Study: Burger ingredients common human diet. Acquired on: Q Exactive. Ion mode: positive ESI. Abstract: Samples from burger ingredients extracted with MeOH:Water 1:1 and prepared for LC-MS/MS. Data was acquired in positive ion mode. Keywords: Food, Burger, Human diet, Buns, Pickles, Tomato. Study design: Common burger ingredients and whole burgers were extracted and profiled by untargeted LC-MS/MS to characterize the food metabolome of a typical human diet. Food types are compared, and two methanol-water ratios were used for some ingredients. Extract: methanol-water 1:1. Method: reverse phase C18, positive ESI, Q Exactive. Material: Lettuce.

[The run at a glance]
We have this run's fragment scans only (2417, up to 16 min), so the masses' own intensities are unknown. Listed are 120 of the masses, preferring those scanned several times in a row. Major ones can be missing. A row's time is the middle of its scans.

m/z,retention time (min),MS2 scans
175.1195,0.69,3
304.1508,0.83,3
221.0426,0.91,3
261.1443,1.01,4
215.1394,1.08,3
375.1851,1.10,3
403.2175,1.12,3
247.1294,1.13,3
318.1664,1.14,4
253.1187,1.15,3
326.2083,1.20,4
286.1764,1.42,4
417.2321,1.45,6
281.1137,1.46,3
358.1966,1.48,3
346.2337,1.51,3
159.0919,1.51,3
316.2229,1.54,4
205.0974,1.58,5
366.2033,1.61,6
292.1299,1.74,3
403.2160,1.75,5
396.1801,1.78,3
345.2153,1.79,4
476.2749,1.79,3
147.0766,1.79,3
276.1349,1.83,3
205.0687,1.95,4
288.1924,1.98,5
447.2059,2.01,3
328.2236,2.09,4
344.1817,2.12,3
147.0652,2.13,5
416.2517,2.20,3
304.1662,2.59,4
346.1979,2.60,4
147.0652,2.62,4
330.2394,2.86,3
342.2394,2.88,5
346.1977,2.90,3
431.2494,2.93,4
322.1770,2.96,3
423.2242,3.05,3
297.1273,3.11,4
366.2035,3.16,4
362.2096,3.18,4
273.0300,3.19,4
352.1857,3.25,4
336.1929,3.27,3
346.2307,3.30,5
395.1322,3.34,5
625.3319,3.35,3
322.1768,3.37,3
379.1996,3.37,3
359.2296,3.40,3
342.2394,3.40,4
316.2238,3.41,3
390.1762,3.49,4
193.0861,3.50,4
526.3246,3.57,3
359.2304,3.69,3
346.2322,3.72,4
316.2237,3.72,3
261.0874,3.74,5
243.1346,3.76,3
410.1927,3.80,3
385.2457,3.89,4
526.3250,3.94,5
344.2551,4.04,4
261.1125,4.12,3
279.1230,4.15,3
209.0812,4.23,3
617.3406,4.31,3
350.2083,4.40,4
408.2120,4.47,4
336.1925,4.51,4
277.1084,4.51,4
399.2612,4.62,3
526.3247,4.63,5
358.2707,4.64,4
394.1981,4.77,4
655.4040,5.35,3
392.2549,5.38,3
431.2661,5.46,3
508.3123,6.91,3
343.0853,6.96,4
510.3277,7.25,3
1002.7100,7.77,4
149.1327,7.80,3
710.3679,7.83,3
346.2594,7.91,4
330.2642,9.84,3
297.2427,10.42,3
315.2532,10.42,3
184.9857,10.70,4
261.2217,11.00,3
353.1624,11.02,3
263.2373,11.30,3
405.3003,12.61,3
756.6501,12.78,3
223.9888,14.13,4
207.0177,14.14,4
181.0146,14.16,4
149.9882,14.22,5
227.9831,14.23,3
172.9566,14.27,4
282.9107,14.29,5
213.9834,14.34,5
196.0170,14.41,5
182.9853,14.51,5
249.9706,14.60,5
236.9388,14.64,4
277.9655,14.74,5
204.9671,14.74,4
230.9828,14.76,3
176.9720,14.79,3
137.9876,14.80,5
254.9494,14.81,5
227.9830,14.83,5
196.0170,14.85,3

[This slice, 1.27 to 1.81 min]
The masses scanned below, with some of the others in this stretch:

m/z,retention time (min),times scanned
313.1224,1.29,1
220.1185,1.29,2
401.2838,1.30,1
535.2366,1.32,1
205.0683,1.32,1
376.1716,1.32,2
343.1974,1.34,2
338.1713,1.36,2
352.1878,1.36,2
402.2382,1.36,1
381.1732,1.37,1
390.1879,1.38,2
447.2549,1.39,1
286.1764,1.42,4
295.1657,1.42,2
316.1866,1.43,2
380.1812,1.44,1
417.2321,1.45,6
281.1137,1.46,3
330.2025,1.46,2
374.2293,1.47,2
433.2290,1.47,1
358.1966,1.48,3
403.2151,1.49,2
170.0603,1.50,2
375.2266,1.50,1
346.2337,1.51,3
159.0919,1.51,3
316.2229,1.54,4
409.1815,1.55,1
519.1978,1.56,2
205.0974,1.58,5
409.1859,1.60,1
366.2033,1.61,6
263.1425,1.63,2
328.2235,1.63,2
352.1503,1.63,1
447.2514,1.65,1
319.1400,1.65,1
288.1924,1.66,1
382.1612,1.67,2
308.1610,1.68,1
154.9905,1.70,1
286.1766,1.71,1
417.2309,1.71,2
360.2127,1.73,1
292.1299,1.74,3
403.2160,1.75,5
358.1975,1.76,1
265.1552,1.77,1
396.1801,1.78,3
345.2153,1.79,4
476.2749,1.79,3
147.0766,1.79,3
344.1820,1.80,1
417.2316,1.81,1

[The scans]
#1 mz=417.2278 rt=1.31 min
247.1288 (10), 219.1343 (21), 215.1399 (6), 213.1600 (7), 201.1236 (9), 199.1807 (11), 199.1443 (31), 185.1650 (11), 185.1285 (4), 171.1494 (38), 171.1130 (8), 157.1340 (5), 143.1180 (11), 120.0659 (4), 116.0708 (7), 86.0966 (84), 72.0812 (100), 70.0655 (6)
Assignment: Fragments with one fitting formula: 171.1494 C9H19N2O+, 171.1130 C8H15N2O2+, 143.1180 C7H15N2O+, 116.0708 C5H10NO2+, 86.0966 C5H12N+, 72.0812 C4H10N+, 70.0655 C4H8N+. Tentative formulas, best first: C17H33N6O4S+ 0.15. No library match.

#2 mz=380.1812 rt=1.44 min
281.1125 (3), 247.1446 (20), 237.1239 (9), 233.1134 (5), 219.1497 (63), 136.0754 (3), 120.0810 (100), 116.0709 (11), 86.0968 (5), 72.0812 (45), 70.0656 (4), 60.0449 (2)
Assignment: [M+H]+ of C18H25N3O6; a weak lead is Val-Phe-Asp, CC(C)C(N)C(=O)NC(Cc1ccccc1)C(=O)NC(CC(=O)O)C(=O)O or something close to it. Estimated probability 0.62.
Annotated peaks: m/z 72.0812 C4H10N+; m/z 86.0968 C5H12N+; m/z 116.0709 C5H10NO2+; m/z 120.0810 C8H10N+; m/z 219.1497 C13H19N2O+; m/z 233.1134 C9H17N2O5+; m/z 237.1239 C12H17N2O3+; m/z 247.1446 C14H19N2O2+

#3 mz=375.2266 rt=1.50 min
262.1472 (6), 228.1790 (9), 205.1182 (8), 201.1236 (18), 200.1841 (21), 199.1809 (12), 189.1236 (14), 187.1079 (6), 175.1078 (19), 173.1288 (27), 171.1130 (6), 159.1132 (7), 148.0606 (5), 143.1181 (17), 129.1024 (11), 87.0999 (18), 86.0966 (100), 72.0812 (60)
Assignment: Fragments with one fitting formula: 173.1288 C8H17N2O2+, 171.1130 C8H15N2O2+, 159.1132 C7H15N2O2+, 148.0606 C5H10NO4+, 143.1181 C7H15N2O+, 129.1024 C6H13N2O+, 86.0966 C5H12N+, 72.0812 C4H10N+. No confident formula. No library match.

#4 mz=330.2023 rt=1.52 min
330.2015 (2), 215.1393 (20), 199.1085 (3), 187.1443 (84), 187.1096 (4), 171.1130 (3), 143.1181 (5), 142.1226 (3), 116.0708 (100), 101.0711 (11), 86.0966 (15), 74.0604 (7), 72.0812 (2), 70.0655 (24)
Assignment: Ion C15H28N3O5+, likely [M+H]+ of C15H27N3O5; structure open. Estimated probability 1.00.
Structure candidates for C15H27N3O5 [M+H]+, most likely first: Thr-Ile-Pro, CCC(C)C(NC(=O)C(N)C(C)O)C(=O)N1CCCC1C(=O)O: 17%; Thr-Leu-Pro, CC(C)CC(NC(=O)C(N)C(C)O)C(=O)N1CCCC1C(=O)O: 9%; something else: 74%
Annotated peaks: m/z 70.0655 C4H8N+; m/z 74.0604 C3H8NO+; m/z 86.0966 C5H12N+; m/z 101.0711 C4H9N2O+; m/z 116.0708 C5H10NO2+; m/z 143.1181 C7H15N2O+; m/z 187.1443 C9H19N2O2+; m/z 215.1393 C10H19N2O3+; m/z 330.2015 precursor

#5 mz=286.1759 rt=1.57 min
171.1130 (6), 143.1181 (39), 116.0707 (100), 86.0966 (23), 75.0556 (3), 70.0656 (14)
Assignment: [M+H]+ of C13H23N3O4; a weak lead is Ala-Val-Pro, CC(N)C(=O)NC(C(=O)N1CCCC1C(=O)O)C(C)C or something close to it. Estimated probability 0.51.
Annotated peaks: m/z 70.0656 C4H8N+; m/z 86.0966 C5H12N+; m/z 116.0707 C5H10NO2+; m/z 143.1181 C7H15N2O+; m/z 171.1130 C8H15N2O2+

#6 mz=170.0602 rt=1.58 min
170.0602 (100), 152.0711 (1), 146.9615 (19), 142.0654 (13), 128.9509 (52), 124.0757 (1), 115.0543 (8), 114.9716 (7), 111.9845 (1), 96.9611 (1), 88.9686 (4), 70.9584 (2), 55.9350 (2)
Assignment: [M+H-H2O]+ of C11H9NO2; best candidate, uncertain: Indoleacrylic acid, O=C(O)C=Cc1c[nH]c2ccccc12.

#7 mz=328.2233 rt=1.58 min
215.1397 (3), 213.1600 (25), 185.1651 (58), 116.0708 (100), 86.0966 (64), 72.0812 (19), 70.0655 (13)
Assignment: Ion C16H30N3O4+, likely [M+H]+ of C16H29N3O4; structure open. Estimated probability 0.99.
Structure candidates for C16H29N3O4 [M+H]+, most likely first: Ile-Val-Pro, CCC(C)C(N)C(=O)NC(C(=O)N1CCCC1C(=O)O)C(C)C: 10%; Val-Ile-Pro, CCC(C)C(NC(=O)C(N)C(C)C)C(=O)N1CCCC1C(=O)O: 8%; Leu-Val-Pro, CC(C)CC(N)C(=O)NC(C(=O)N1CCCC1C(=O)O)C(C)C: 6%; Val-Leu-Pro, CC(C)CC(NC(=O)C(N)C(C)C)C(=O)N1CCCC1C(=O)O: 4%; something else: 72%
Annotated peaks: m/z 70.0655 C4H8N+; m/z 72.0812 C4H10N+; m/z 86.0966 C5H12N+; m/z 116.0708 C5H10NO2+; m/z 185.1651 C10H21N2O+; m/z 213.1600 C11H21N2O2+

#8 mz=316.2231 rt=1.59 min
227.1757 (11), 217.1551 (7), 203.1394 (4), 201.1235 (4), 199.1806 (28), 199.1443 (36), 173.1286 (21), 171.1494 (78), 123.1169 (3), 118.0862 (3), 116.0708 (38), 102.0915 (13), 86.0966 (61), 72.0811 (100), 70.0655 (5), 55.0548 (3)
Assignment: [M+H]+ of C15H29N3O4; a weak lead is CC(C)C(N)C(=O)NC(C(=O)NC(C(=O)O)C(C)C)C(C)C or something close to it. Estimated probability 0.70.
Annotated peaks: m/z 70.0655 C4H8N+; m/z 72.0811 C4H10N+; m/z 86.0966 C5H12N+; m/z 102.0915 C5H12NO+; m/z 116.0708 C5H10NO2+; m/z 171.1494 C9H19N2O+; m/z 173.1286 C8H17N2O2+; m/z 199.1443 C10H19N2O2+; m/z 199.1806 C11H23N2O+; m/z 201.1235 C9H17N2O3+; m/z 203.1394 C9H19N2O3+; m/z 217.1551 C10H21N2O3+ (loss of C5H9NO); m/z 227.1757 C12H23N2O2+ (loss of C3H7NO2)

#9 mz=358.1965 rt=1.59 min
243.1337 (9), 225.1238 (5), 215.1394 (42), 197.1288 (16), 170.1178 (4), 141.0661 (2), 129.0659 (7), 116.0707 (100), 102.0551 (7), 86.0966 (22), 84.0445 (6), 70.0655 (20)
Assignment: Ion C16H28N3O6+, likely [M+H]+ of C16H27N3O6; structure open. Estimated probability 0.97. Likely class: Carboxylic acids and derivatives.
Structure candidates for C16H27N3O6 [M+H]+, most likely first: Glu-Leu-Pro, CC(C)CC(NC(=O)C(N)CCC(=O)O)C(=O)N1CCCC1C(=O)O: 9%; Ile-Glu-Pro, CCC(C)C(N)C(=O)NC(CCC(=O)O)C(=O)N1CCCC1C(=O)O: 5%; Leu-Glu-Pro, CC(C)CC(N)C(=O)NC(CCC(=O)O)C(=O)N1CCCC1C(=O)O: 4%; Glu-Ile-Pro, CCC(C)C(NC(=O)C(N)CCC(=O)O)C(=O)N1CCCC1C(=O)O: 3%; something else: 79%
Annotated peaks: m/z 70.0655 C4H8N+; m/z 84.0445 C4H6NO+; m/z 86.0966 C5H12N+; m/z 102.0551 C4H8NO2+; m/z 116.0707 C5H10NO2+; m/z 129.0659 C5H9N2O2+; m/z 197.1288 C10H17N2O2+; m/z 215.1394 C10H19N2O3+; m/z 225.1238 C11H17N2O3+; m/z 243.1337 C11H19N2O4+

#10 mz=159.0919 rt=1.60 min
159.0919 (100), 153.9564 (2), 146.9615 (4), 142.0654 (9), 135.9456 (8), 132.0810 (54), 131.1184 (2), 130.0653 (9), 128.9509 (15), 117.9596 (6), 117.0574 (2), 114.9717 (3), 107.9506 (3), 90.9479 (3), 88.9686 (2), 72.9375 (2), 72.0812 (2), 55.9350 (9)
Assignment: The ion is C10H11N2+. This scan alone may not settle the call. Estimated probability 0.98.
Annotated peaks: m/z 130.0653 C9H8N+ (loss of CH3N); m/z 132.0810 C9H10N+ (loss of HCN); m/z 142.0654 C10H8N+ (loss of NH3); m/z 159.0919 precursor

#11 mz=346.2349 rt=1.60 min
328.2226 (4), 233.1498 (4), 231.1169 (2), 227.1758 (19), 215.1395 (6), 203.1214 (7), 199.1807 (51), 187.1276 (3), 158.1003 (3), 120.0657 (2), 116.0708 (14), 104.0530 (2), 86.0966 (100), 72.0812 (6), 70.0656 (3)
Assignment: [M+H]+ of C16H31N3O5; a weak lead is Leu-Leu-Thr, CC(C)CC(N)C(=O)NC(CC(C)C)C(=O)NC(C(=O)O)C(C)O or something close to it. Estimated probability 0.50.
Annotated peaks: m/z 72.0812 C4H10N+; m/z 86.0966 C5H12N+; m/z 116.0708 C5H10NO2+; m/z 199.1807 C11H23N2O+; m/z 215.1395 C10H19N2O3+; m/z 227.1758 C12H23N2O2+

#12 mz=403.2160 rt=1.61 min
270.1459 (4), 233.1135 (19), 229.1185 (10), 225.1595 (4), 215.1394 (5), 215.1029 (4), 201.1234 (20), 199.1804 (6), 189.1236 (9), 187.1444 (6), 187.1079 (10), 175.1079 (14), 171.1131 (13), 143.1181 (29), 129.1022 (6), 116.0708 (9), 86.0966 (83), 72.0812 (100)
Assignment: Fragments with one fitting formula: 171.1131 C8H15N2O2+, 143.1181 C7H15N2O+, 129.1022 C6H13N2O+, 116.0708 C5H10NO2+, 86.0966 C5H12N+, 72.0812 C4H10N+. No confident formula. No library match.

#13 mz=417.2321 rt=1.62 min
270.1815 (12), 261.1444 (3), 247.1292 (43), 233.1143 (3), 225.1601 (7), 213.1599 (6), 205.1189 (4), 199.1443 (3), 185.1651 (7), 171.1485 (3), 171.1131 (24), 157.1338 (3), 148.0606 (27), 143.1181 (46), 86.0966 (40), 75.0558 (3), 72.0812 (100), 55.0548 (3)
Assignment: Fragments with one fitting formula: 171.1131 C8H15N2O2+, 148.0606 C5H10NO4+, 143.1181 C7H15N2O+, 86.0966 C5H12N+, 72.0812 C4H10N+. No confident formula. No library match.

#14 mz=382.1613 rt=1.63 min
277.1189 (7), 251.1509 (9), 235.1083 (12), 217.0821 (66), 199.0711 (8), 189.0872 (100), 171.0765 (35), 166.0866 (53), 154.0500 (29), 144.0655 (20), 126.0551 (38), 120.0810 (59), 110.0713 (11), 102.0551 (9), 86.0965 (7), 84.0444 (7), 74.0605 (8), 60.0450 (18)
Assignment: [M+H]+ of C17H23N3O7; probably Ser-Glu-Phe, NC(CO)C(=O)NC(CCC(=O)O)C(=O)NC(Cc1ccccc1)C(=O)O or a near isomer. Estimated probability 0.74.
Annotated peaks: m/z 60.0450 C2H6NO+; m/z 74.0605 C3H8NO+; m/z 84.0444 C4H6NO+; m/z 86.0965 C5H12N+; m/z 102.0551 C4H8NO2+; m/z 110.0713 C5H8N3+; m/z 120.0810 C8H10N+; m/z 126.0551 C6H8NO2+; m/z 144.0655 C6H10NO3+; m/z 154.0500 C7H8NO3+; m/z 166.0866 C9H12NO2+; m/z 171.0765 C7H11N2O3+; m/z 189.0872 C7H13N2O4+; m/z 199.0711 C8H11N2O4+; m/z 217.0821 C8H13N2O5+; m/z 235.1083 C12H15N2O3+; m/z 277.1189 C14H17N2O4+

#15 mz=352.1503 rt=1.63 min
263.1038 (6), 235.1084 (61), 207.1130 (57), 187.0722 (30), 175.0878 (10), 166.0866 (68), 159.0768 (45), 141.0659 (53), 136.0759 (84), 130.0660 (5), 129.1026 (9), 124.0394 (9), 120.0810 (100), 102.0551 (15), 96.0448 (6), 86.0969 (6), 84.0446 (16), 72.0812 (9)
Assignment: [M+H]+ of C16H21N3O6; probably Glu-Gly-Phe, NC(CCC(=O)O)C(=O)NCC(=O)NC(Cc1ccccc1)C(=O)O or a near isomer. Estimated probability 0.72.
Annotated peaks: m/z 72.0812 C4H10N+; m/z 84.0446 C4H6NO+; m/z 86.0969 C5H12N+; m/z 96.0448 C5H6NO+; m/z 102.0551 C4H8NO2+; m/z 120.0810 C8H10N+; m/z 124.0394 C6H6NO2+; m/z 129.1026 C6H13N2O+; m/z 130.0660 C9H8N+; m/z 136.0759 C8H10NO+; m/z 141.0659 C6H9N2O2+; m/z 159.0768 C6H11N2O3+; m/z 166.0866 C9H12NO2+; m/z 175.0878 C10H11N2O+; m/z 187.0722 C7H11N2O4+; m/z 207.1130 C11H15N2O2+; m/z 235.1084 C12H15N2O3+; m/z 263.1038 C13H15N2O4+ (loss of C3H7NO2)

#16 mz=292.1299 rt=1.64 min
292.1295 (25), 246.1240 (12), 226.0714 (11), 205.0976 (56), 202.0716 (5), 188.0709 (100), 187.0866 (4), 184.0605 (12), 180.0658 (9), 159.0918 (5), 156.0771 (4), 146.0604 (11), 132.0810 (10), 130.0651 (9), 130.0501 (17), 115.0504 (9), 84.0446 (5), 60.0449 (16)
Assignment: [M+H]+ of C14H17N3O4; probably NC(CO)C(=O)NC(Cc1c[nH]c2ccccc12)C(=O)O or a near isomer. Estimated probability 0.71. Likely class: Carboxylic acids and derivatives.
Annotated peaks: m/z 60.0449 C2H6NO+; m/z 84.0446 C4H6NO+; m/z 115.0504 C4H7N2O2+; m/z 130.0501 C5H8NO3+; m/z 130.0651 C9H8N+; m/z 132.0810 C9H10N+; m/z 146.0604 C9H8NO+; m/z 156.0771 C6H10N3O2+; m/z 159.0918 C10H11N2+; m/z 180.0658 C9H10NO3+; m/z 184.0605 C8H10NO4+; m/z 187.0866 C11H11N2O+; m/z 188.0709 C11H10NO2+; m/z 205.0976 C11H13N2O2+ (loss of C3H5NO2); m/z 246.1240 C13H16N3O2+ (loss of CH2O2); m/z 292.1295 precursor

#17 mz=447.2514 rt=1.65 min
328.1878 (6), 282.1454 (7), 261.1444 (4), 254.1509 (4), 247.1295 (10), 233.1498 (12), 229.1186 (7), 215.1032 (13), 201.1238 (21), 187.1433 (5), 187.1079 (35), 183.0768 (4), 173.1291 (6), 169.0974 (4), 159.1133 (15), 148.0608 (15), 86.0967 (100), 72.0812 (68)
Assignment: Fragments with one fitting formula: 173.1291 C8H17N2O2+, 159.1133 C7H15N2O2+, 148.0608 C5H10NO4+, 86.0967 C5H12N+, 72.0812 C4H10N+. No confident formula. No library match.

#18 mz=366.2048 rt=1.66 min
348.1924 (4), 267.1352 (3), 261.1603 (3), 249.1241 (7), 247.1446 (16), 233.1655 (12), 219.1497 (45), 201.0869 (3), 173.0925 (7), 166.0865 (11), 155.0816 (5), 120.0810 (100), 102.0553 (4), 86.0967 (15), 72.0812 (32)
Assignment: [M+H]+ of C18H27N3O5; a weak lead is Val-Phe-Thr, CC(C)C(N)C(=O)NC(Cc1ccccc1)C(=O)NC(C(=O)O)C(C)O or something close to it. Estimated probability 0.67.
Annotated peaks: m/z 72.0812 C4H10N+; m/z 86.0967 C5H12N+; m/z 102.0553 C4H8NO2+; m/z 120.0810 C8H10N+; m/z 155.0816 C7H11N2O2+; m/z 166.0865 C9H12NO2+; m/z 173.0925 C7H13N2O3+; m/z 219.1497 C13H19N2O+; m/z 233.1655 C14H21N2O+; m/z 247.1446 C14H19N2O2+; m/z 249.1241 C13H17N2O3+; m/z 348.1924 C18H26N3O4+ (loss of H2O)

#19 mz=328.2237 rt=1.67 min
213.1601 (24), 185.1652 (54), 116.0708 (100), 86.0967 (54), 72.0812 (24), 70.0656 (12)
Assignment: Ion C16H30N3O4+, likely [M+H]+ of C16H29N3O4; structure open. Estimated probability 0.99. Likely class: Carboxylic acids and derivatives.
Structure candidates for C16H29N3O4 [M+H]+, most likely first: Ile-Val-Pro, CCC(C)C(N)C(=O)NC(C(=O)N1CCCC1C(=O)O)C(C)C: 10%; Val-Ile-Pro, CCC(C)C(NC(=O)C(N)C(C)C)C(=O)N1CCCC1C(=O)O: 8%; Leu-Val-Pro, CC(C)CC(N)C(=O)NC(C(=O)N1CCCC1C(=O)O)C(C)C: 6%; Val-Leu-Pro, CC(C)CC(NC(=O)C(N)C(C)C)C(=O)N1CCCC1C(=O)O: 4%; something else: 72%
Annotated peaks: m/z 70.0656 C4H8N+; m/z 72.0812 C4H10N+; m/z 86.0967 C5H12N+; m/z 116.0708 C5H10NO2+; m/z 185.1652 C10H21N2O+; m/z 213.1601 C11H21N2O2+

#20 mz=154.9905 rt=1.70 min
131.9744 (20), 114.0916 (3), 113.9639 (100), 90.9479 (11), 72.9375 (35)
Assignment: Reads as inorganic or metal-containing ion. Estimated probability 0.80.

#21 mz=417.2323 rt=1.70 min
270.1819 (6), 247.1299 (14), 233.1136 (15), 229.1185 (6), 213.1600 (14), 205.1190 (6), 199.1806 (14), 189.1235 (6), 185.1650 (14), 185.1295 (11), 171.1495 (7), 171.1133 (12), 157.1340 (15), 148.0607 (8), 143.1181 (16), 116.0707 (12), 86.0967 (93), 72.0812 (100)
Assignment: Fragments with one fitting formula: 171.1495 C9H19N2O+, 171.1133 C8H15N2O2+, 157.1340 C8H17N2O+, 148.0607 C5H10NO4+, 143.1181 C7H15N2O+, 116.0707 C5H10NO2+, 86.0967 C5H12N+, 72.0812 C4H10N+. No confident formula. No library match.

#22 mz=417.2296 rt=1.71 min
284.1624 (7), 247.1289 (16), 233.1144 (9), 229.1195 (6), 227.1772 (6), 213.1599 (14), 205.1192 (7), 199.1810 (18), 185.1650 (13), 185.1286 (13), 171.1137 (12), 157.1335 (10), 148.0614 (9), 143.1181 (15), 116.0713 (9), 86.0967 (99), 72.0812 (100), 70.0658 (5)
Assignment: Fragments with one fitting formula: 157.1335 C8H17N2O+, 143.1181 C7H15N2O+, 116.0713 C5H10NO2+, 86.0967 C5H12N+, 72.0812 C4H10N+, 70.0658 C4H8N+. No confident formula. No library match.

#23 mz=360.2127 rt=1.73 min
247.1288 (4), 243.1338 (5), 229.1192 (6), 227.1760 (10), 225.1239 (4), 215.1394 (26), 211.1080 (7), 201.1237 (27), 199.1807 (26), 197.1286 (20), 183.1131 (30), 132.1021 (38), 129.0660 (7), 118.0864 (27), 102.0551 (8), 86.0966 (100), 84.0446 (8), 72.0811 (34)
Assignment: [M+H]+ of C16H29N3O6; a weak lead is Glu-Val-Leu, CC(C)CC(NC(=O)C(NC(=O)C(N)CCC(=O)O)C(C)C)C(=O)O or something close to it. Estimated probability 0.52.
Structure candidates for C16H29N3O6 [M+H]+, most likely first: Glu-Val-Leu, CC(C)CC(NC(=O)C(NC(=O)C(N)CCC(=O)O)C(C)C)C(=O)O: 36%; Glu-Val-Ile, CCC(C)C(NC(=O)C(NC(=O)C(N)CCC(=O)O)C(C)C)C(=O)O: 5%; something else: 59%
Annotated peaks: m/z 72.0811 C4H10N+; m/z 84.0446 C4H6NO+; m/z 86.0966 C5H12N+; m/z 102.0551 C4H8NO2+; m/z 118.0864 C5H12NO2+; m/z 129.0660 C5H9N2O2+; m/z 132.1021 C6H14NO2+; m/z 183.1131 C9H15N2O2+; m/z 197.1286 C10H17N2O2+; m/z 199.1807 C11H23N2O+; m/z 201.1237 C9H17N2O3+; m/z 211.1080 C10H15N2O3+; m/z 215.1394 C10H19N2O3+; m/z 225.1239 C11H17N2O3+; m/z 227.1760 C12H23N2O2+; m/z 229.1192 C10H17N2O4+; m/z 243.1338 C11H19N2O4+; m/z 247.1288 C10H19N2O5+

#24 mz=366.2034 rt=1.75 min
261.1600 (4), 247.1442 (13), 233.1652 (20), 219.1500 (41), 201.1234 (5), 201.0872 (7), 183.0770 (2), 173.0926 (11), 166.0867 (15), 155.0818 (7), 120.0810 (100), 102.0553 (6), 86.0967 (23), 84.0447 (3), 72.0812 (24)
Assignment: [M+H]+ of C18H27N3O5; a weak lead is Val-Phe-Thr, CC(C)C(N)C(=O)NC(Cc1ccccc1)C(=O)NC(C(=O)O)C(C)O or something close to it. Estimated probability 0.64.
Annotated peaks: m/z 72.0812 C4H10N+; m/z 86.0967 C5H12N+; m/z 102.0553 C4H8NO2+; m/z 120.0810 C8H10N+; m/z 155.0818 C7H11N2O2+; m/z 166.0867 C9H12NO2+; m/z 173.0926 C7H13N2O3+; m/z 201.0872 C8H13N2O4+; m/z 201.1234 C9H17N2O3+; m/z 219.1500 C13H19N2O+; m/z 233.1652 C14H21N2O+; m/z 247.1442 C14H19N2O2+

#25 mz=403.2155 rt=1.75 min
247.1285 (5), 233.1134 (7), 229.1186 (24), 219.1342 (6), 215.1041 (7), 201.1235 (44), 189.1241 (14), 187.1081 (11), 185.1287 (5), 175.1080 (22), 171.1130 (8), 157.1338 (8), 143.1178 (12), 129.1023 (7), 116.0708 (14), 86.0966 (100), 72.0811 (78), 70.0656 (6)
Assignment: Fragments with one fitting formula: 171.1130 C8H15N2O2+, 157.1338 C8H17N2O+, 143.1178 C7H15N2O+, 129.1023 C6H13N2O+, 116.0708 C5H10NO2+, 86.0966 C5H12N+, 72.0811 C4H10N+, 70.0656 C4H8N+. No confident formula. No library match.

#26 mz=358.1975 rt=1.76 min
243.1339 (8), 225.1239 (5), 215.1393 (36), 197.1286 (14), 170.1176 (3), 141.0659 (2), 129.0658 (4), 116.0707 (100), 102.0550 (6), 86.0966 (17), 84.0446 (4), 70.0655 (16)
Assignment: Ion C16H28N3O6+, likely [M+H]+ of C16H27N3O6; structure open. Estimated probability 0.97.
Structure candidates for C16H27N3O6 [M+H]+, most likely first: Glu-Leu-Pro, CC(C)CC(NC(=O)C(N)CCC(=O)O)C(=O)N1CCCC1C(=O)O: 9%; Ile-Glu-Pro, CCC(C)C(N)C(=O)NC(CCC(=O)O)C(=O)N1CCCC1C(=O)O: 5%; Leu-Glu-Pro, CC(C)CC(N)C(=O)NC(CCC(=O)O)C(=O)N1CCCC1C(=O)O: 4%; Glu-Ile-Pro, CCC(C)C(NC(=O)C(N)CCC(=O)O)C(=O)N1CCCC1C(=O)O: 3%; something else: 79%
Annotated peaks: m/z 70.0655 C4H8N+; m/z 84.0446 C4H6NO+; m/z 86.0966 C5H12N+; m/z 102.0550 C4H8NO2+; m/z 116.0707 C5H10NO2+; m/z 129.0658 C5H9N2O2+; m/z 197.1286 C10H17N2O2+; m/z 215.1393 C10H19N2O3+; m/z 225.1239 C11H17N2O3+; m/z 243.1339 C11H19N2O4+

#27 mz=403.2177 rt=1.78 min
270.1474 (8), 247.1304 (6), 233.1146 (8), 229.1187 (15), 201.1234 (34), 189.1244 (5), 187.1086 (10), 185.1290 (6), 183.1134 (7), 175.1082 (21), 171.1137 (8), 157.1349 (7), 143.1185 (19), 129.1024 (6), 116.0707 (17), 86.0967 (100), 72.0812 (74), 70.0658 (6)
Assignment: Fragments with one fitting formula: 143.1185 C7H15N2O+, 129.1024 C6H13N2O+, 116.0707 C5H10NO2+, 86.0967 C5H12N+, 72.0812 C4H10N+, 70.0658 C4H8N+. No confident formula. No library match.

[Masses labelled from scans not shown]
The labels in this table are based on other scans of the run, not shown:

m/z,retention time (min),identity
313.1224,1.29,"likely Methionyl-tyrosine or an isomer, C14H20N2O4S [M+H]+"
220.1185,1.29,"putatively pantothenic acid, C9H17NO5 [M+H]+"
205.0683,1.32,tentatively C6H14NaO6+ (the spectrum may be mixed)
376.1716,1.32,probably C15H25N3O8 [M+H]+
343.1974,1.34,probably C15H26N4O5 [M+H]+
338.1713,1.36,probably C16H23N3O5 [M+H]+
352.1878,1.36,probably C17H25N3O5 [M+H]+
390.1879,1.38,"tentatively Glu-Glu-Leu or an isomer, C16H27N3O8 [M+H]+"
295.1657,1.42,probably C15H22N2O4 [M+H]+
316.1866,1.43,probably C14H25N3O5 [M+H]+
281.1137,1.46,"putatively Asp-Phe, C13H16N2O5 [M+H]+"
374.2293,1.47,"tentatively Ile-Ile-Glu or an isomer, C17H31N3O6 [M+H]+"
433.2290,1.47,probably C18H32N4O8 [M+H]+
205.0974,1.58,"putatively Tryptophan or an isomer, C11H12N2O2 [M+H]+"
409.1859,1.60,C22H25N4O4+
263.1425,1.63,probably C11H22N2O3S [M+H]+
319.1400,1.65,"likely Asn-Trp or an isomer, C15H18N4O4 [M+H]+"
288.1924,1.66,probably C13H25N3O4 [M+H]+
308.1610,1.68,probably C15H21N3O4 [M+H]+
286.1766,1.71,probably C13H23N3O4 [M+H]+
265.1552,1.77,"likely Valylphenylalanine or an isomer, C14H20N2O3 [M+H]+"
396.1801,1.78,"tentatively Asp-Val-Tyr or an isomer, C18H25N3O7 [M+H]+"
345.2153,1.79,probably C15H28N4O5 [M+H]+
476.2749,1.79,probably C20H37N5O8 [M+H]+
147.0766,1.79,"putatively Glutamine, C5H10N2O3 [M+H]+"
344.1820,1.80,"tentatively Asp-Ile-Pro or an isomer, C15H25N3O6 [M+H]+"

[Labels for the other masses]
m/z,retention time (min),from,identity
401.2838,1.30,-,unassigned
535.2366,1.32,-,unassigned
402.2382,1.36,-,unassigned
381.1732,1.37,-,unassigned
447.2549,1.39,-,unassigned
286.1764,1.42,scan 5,"tentatively Ala-Val-Pro or an isomer, C13H23N3O4 [M+H]+"
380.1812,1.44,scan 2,"tentatively Val-Phe-Asp or an isomer, C18H25N3O6 [M+H]+"
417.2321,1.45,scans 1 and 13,unassigned
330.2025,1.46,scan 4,probably C15H27N3O5 [M+H]+
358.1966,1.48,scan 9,probably C16H27N3O6 [M+H]+
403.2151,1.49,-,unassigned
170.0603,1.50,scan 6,"tentatively Indoleacrylic acid, C11H9NO2 [M+H-H2O]+"
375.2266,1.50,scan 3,unassigned
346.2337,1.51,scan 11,"tentatively Leu-Leu-Thr or an isomer, C16H31N3O5 [M+H]+"
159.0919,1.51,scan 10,probably C10H11N2+
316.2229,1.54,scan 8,"tentatively CC(C)C(N)C(=O)NC(C(=O)NC(C(=O)O)C(C)C)C(C)C or an isomer, C15H29N3O4 [M+H]+"
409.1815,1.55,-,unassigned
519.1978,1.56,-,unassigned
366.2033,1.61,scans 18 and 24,"tentatively Val-Phe-Thr or an isomer, C18H27N3O5 [M+H]+"
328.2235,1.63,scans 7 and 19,probably C16H29N3O4 [M+H]+
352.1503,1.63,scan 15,"likely Glu-Gly-Phe or an isomer, C16H21N3O6 [M+H]+"
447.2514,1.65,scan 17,unassigned
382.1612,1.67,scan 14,"likely Ser-Glu-Phe or an isomer, C17H23N3O7 [M+H]+"
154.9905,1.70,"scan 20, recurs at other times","probably an inorganic or metal-containing ion (perhaps background, or a peak's tail)"
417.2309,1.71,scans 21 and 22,unassigned
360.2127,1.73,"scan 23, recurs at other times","tentatively Glu-Val-Leu or an isomer, C16H29N3O6 [M+H]+ (perhaps background, or a peak's tail)"
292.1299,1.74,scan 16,"likely NC(CO)C(=O)NC(Cc1c[nH]c2ccccc12)C(=O)O or an isomer, C14H17N3O4 [M+H]+"
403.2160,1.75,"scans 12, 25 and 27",unassigned
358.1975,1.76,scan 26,probably C16H27N3O6 [M+H]+
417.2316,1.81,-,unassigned